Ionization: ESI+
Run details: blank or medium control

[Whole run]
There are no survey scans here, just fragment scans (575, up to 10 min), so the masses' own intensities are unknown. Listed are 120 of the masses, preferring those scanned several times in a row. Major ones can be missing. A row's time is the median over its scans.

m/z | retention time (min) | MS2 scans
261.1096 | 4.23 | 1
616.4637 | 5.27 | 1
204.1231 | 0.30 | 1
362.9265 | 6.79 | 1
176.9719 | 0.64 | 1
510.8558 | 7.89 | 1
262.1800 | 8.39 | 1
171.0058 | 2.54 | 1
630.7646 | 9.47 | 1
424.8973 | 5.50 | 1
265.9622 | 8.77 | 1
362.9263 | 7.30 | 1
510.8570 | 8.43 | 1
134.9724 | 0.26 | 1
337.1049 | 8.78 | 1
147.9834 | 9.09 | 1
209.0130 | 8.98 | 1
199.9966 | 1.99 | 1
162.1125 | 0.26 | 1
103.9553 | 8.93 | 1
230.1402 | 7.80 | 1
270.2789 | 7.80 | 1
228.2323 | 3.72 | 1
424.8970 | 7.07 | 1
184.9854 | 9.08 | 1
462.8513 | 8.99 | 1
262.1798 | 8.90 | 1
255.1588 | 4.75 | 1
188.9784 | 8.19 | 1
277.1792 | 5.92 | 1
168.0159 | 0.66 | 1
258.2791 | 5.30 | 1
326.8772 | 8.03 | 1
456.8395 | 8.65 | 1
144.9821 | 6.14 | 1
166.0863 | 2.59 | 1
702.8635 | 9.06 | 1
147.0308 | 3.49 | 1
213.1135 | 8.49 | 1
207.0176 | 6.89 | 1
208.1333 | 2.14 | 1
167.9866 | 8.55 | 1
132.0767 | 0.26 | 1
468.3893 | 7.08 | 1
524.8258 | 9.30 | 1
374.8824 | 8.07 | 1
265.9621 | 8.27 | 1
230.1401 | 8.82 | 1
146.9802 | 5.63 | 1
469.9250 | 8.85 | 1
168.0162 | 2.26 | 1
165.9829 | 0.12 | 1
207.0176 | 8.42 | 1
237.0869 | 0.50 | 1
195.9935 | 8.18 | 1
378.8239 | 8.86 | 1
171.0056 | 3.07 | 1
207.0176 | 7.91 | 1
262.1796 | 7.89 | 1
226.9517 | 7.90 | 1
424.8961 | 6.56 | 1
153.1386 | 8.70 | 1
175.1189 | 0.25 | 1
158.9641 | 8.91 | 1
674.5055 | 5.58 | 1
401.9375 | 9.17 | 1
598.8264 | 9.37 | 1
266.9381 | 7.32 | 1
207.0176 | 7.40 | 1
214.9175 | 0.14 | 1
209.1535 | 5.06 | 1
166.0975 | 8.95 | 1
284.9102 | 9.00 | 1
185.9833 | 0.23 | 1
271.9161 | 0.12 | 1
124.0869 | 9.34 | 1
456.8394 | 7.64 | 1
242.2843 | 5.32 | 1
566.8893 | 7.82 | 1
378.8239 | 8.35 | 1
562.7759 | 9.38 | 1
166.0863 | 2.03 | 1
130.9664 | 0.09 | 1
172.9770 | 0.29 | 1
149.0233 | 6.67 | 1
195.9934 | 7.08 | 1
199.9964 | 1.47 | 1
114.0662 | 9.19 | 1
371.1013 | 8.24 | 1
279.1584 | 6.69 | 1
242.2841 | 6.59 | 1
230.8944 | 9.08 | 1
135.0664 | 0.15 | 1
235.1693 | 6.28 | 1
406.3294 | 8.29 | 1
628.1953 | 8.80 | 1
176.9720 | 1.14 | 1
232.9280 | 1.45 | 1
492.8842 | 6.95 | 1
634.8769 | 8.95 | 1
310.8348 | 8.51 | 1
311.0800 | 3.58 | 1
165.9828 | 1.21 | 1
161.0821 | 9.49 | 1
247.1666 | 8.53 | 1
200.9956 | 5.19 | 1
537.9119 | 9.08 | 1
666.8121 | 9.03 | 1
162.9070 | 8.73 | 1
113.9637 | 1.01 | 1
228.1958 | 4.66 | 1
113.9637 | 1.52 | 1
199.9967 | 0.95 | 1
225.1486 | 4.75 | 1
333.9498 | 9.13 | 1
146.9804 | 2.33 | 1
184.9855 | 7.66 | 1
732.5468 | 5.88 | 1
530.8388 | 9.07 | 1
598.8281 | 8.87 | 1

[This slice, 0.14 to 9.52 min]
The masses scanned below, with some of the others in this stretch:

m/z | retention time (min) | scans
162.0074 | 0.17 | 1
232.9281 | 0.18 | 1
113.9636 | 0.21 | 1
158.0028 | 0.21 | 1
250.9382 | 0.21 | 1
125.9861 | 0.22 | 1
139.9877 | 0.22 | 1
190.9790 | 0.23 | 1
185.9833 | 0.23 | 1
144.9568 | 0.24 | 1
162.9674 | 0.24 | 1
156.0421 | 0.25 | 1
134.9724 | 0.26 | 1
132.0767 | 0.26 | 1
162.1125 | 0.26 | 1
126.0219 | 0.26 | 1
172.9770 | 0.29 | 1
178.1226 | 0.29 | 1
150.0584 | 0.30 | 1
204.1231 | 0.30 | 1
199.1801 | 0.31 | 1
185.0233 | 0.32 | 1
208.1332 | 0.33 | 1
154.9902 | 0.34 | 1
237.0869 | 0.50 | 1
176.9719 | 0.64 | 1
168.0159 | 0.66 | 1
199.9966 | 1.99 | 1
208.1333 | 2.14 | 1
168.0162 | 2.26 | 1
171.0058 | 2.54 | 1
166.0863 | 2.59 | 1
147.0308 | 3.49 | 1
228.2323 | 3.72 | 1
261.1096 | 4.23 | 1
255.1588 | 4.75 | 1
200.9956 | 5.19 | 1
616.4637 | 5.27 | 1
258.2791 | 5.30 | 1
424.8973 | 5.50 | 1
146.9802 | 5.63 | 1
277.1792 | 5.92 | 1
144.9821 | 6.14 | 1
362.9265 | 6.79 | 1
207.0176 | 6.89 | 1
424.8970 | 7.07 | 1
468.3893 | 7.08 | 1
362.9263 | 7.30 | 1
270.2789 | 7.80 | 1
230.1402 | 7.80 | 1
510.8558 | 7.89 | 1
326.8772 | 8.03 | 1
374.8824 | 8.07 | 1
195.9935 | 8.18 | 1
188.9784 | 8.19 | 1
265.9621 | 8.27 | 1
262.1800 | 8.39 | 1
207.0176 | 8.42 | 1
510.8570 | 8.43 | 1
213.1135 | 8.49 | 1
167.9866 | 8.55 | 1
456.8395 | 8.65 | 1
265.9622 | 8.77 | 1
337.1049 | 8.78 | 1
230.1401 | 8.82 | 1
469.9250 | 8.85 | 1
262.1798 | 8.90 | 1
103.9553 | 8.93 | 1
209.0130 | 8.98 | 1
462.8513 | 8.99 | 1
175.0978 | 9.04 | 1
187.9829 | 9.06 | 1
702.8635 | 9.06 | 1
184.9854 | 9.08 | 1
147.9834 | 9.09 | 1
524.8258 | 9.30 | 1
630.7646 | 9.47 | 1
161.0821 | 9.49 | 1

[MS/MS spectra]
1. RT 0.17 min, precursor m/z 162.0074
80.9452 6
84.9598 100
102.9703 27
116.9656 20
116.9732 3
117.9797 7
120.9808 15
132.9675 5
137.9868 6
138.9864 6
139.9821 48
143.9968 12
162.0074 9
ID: Reads as inorganic or metal-containing ion.

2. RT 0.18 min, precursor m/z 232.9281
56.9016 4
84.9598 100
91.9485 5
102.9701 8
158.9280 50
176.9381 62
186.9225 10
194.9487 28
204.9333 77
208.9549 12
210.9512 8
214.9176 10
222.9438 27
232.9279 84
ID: Reads as inorganic or metal-containing ion.

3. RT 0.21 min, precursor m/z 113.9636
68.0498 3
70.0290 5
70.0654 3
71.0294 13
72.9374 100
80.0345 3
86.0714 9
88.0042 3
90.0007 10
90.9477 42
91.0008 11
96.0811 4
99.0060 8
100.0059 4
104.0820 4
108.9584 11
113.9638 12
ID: Reads as iron adduct ion (FeC2H4NO+).

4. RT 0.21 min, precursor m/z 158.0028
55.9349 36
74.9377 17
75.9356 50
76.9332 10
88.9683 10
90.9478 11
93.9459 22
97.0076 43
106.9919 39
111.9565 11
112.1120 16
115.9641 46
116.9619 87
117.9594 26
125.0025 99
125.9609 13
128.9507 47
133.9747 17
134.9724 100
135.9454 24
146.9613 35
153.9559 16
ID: Reads as inorganic or metal-containing ion. This scan alone may not settle the call.

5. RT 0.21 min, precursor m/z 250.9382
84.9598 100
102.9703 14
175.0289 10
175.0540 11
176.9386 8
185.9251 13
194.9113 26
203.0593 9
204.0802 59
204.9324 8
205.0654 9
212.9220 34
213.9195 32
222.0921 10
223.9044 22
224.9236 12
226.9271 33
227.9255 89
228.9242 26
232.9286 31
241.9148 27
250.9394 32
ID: Reads as inorganic or metal-containing ion.

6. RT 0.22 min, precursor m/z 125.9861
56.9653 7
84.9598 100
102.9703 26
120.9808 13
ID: Reads as calcium adduct ion (CaC3H4NO2+).

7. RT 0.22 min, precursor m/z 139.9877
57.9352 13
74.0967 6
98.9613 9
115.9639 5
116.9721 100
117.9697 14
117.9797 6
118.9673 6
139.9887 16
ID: Reads as inorganic or metal-containing ion.

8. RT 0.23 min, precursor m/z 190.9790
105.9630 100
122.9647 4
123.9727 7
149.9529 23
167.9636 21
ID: Reads as inorganic or metal-containing ion.

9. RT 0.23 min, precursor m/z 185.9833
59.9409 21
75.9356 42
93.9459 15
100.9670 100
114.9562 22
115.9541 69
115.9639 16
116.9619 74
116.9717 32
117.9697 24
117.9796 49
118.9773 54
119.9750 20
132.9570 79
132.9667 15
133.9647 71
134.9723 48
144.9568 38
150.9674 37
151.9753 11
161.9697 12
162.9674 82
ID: Reads as inorganic or metal-containing ion.

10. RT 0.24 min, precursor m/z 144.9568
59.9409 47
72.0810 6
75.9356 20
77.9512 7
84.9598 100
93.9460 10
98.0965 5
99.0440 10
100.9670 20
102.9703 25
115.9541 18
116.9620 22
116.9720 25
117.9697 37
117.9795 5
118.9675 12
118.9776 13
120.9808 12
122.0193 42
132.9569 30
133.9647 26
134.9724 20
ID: Reads as inorganic or metal-containing ion.

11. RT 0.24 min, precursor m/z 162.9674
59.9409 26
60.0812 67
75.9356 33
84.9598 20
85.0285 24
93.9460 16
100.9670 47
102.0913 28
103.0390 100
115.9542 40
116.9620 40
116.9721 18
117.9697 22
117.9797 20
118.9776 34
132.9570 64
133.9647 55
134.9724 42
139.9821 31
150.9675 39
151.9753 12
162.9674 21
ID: Reads as inorganic or metal-containing ion. This scan alone may not settle the call.

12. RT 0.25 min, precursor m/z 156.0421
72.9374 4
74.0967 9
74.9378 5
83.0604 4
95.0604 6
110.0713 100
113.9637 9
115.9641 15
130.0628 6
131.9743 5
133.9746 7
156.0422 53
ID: Reads as inorganic or metal-containing ion. This scan alone may not settle the call.

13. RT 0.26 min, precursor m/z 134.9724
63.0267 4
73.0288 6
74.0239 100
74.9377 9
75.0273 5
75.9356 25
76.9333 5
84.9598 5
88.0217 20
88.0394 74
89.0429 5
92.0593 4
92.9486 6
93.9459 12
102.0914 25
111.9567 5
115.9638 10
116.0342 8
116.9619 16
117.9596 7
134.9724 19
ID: Mass differences fit H2O to 116.9619.

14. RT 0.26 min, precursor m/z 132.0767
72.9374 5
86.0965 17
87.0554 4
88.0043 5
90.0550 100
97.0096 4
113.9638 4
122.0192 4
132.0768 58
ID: Likely Creatine, CN(CC(=O)O)C(=N)N (C4H9N3O2, [M+H]+). Likely class: Carboxylic acids and derivatives.
Peak assignments: 132.0768 C4H10N3O2+ precursor; 90.0550 C3H8NO2+ (loss of CH2N2)
Chance of each structure for C4H9N3O2 [M+H]+: 88% Creatine, CN(CC(=O)O)C(=N)N; 12% not listed

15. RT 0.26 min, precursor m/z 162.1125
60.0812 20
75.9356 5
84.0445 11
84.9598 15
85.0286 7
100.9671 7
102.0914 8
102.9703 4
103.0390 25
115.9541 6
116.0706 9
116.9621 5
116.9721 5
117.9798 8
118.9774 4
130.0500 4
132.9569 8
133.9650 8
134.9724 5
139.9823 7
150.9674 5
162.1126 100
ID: The ion is C7H16NO3+.

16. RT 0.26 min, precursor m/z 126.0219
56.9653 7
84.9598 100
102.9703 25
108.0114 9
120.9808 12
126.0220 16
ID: The ion is C2H8NO3S+. Much of the strong signal is not assigned to this ion.

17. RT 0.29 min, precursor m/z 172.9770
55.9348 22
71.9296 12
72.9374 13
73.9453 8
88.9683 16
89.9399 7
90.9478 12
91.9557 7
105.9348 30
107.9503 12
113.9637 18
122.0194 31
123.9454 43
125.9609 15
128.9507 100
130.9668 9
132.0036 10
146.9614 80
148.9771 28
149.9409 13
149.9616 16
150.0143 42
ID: Reads as inorganic or metal-containing ion.

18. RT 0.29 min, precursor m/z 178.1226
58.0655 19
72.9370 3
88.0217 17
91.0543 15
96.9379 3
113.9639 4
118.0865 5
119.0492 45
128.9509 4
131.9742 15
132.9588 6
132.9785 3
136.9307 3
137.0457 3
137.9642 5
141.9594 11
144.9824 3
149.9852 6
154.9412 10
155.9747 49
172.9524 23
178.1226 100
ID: The ion is C11H16NO+.

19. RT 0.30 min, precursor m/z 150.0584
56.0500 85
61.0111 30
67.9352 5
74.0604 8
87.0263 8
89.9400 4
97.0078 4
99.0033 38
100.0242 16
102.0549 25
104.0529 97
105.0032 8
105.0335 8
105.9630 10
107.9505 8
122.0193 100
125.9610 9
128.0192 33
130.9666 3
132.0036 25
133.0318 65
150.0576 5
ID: [M+H]+ of C5H11NO2S; best candidate, uncertain: Methionine, CSCCC(N)C(=O)O. Likely class: Carboxylic acids and derivatives.
Peak assignments: 150.0576 C5H12NO2S+ precursor; 133.0318 C5H9O2S+ (loss of NH3); 104.0529 C4H10NS+ (loss of CH2O2); 102.0549 C4H8NO2+ (loss of CH4S); 87.0263 C4H7S+ (loss of CH5NO2); 74.0604 C3H8NO+ (loss of C2H4OS); 61.0111 C2H5S+ (loss of C3H7NO2); 56.0500 C3H6N+ (loss of C2H6O2S)
Chance of each structure for C5H11NO2S [M+H]+: 62% Methionine, CSCCC(N)C(=O)O; 38% not listed

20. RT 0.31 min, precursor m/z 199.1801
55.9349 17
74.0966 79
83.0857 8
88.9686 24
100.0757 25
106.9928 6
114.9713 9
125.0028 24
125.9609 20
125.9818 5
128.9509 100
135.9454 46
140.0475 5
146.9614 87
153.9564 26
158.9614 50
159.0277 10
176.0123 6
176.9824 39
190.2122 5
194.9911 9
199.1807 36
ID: Likely formula C11H22N2O ([M+H]+, ion C11H23N2O+). Much of the strong signal is not assigned to this ion.

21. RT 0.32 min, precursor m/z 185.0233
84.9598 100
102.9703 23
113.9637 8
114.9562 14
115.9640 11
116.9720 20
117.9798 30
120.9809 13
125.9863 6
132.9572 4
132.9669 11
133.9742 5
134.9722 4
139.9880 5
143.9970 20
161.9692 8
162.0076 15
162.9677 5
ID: Reads as inorganic or metal-containing ion.

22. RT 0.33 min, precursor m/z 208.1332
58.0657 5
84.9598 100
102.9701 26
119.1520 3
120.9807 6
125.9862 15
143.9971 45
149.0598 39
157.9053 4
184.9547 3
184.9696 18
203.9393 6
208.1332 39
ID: Best ion formula, uncertain: C12H18NO2+. Much of the strong signal is not assigned to this ion.

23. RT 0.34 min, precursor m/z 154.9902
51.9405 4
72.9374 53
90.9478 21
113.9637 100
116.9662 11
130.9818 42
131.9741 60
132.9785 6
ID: Reads as inorganic or metal-containing ion.

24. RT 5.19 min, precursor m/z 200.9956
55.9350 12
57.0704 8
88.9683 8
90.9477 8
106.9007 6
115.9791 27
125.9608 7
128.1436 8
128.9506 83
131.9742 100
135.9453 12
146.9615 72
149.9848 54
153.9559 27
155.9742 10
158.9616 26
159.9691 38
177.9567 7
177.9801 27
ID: Reads as inorganic or metal-containing ion.

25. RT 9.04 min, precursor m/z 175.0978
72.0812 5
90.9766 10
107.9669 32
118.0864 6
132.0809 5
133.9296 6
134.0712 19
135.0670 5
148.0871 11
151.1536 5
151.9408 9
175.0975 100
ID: Best ion formula, uncertain: C9H11N4+. Another ion of the same compound would help confirm this.

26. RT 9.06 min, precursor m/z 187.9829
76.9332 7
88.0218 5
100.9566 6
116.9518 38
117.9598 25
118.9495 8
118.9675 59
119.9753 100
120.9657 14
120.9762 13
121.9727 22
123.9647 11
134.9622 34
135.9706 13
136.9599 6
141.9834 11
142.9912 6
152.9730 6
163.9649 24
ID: Reads as inorganic or metal-containing ion.

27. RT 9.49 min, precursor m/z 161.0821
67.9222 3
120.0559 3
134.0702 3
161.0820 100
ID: The ion is C8H9N4+.

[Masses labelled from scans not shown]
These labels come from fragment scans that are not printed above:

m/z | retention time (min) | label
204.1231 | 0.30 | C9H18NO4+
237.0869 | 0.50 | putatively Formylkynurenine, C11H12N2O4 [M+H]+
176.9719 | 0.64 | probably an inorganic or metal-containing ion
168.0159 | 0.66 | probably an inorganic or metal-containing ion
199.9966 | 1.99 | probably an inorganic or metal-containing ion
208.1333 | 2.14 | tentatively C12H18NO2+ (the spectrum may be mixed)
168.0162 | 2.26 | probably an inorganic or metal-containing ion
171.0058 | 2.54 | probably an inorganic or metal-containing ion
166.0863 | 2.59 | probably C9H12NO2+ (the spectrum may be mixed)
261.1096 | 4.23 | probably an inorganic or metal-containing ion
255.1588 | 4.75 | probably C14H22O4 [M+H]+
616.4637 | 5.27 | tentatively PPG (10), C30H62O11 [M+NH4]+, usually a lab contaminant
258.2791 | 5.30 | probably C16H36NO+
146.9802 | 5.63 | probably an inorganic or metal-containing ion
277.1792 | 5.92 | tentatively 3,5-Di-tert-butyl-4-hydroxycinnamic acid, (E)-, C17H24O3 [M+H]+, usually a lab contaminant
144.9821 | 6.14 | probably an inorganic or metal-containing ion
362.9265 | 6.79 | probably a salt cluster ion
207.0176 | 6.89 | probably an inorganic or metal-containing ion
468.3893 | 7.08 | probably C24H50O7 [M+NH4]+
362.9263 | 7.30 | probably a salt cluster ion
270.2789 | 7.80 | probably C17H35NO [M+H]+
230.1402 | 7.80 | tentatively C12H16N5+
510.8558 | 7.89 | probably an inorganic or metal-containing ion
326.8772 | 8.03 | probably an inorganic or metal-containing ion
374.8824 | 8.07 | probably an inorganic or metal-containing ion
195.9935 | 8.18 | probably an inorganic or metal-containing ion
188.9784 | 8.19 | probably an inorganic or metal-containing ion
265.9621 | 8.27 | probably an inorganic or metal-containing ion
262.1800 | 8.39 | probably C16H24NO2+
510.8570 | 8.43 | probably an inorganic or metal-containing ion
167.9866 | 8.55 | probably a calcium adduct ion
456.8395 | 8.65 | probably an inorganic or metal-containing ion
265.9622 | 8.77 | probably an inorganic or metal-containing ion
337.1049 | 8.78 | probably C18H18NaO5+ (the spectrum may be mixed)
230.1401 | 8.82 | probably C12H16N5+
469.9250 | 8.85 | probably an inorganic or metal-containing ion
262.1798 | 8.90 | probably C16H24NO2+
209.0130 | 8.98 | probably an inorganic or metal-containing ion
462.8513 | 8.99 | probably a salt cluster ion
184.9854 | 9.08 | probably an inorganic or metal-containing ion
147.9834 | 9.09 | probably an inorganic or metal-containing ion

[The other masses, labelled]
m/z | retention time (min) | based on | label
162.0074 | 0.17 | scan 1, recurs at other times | probably an inorganic or metal-containing ion (perhaps background, or a peak's tail)
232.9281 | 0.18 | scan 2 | probably an inorganic or metal-containing ion
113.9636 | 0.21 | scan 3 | probably an iron adduct ion
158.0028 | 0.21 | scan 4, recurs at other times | probably an inorganic or metal-containing ion (perhaps background, or a peak's tail)
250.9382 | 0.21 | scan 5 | probably an inorganic or metal-containing ion
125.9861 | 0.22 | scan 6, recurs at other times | probably a calcium adduct ion (perhaps background, or a peak's tail)
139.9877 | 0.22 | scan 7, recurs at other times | probably an inorganic or metal-containing ion (perhaps background, or a peak's tail)
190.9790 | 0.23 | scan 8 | probably an inorganic or metal-containing ion
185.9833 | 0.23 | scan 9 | probably an inorganic or metal-containing ion
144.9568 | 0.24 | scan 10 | probably an inorganic or metal-containing ion
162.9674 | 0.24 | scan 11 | probably an inorganic or metal-containing ion
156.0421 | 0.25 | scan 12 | probably an inorganic or metal-containing ion
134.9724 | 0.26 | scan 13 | not assigned
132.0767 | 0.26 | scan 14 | likely Creatine, C4H9N3O2 [M+H]+
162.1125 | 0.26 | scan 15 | probably C7H16NO3+
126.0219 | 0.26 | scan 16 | probably C2H8NO3S+ (the spectrum may be mixed)
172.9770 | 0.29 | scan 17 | probably an inorganic or metal-containing ion
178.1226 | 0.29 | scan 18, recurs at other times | probably C11H16NO+ (perhaps background, or a peak's tail)
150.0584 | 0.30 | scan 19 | tentatively Methionine, C5H11NO2S [M+H]+
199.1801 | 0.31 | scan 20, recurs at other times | probably C11H22N2O [M+H]+ (the spectrum may be mixed) (perhaps background, or a peak's tail)
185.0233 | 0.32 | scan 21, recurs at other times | probably an inorganic or metal-containing ion (perhaps background, or a peak's tail)
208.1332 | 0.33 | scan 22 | tentatively C12H18NO2+ (the spectrum may be mixed)
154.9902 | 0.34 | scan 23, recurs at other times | probably an inorganic or metal-containing ion (perhaps background, or a peak's tail)
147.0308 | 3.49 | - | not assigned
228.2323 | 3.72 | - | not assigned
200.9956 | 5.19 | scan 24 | probably an inorganic or metal-containing ion
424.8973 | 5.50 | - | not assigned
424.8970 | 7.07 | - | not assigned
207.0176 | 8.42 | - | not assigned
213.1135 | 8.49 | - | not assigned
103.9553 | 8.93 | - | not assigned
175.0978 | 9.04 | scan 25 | tentatively C9H11N4+
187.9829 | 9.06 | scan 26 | probably an inorganic or metal-containing ion
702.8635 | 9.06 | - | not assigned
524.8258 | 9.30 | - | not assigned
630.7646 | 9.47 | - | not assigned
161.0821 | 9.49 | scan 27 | probably C8H9N4+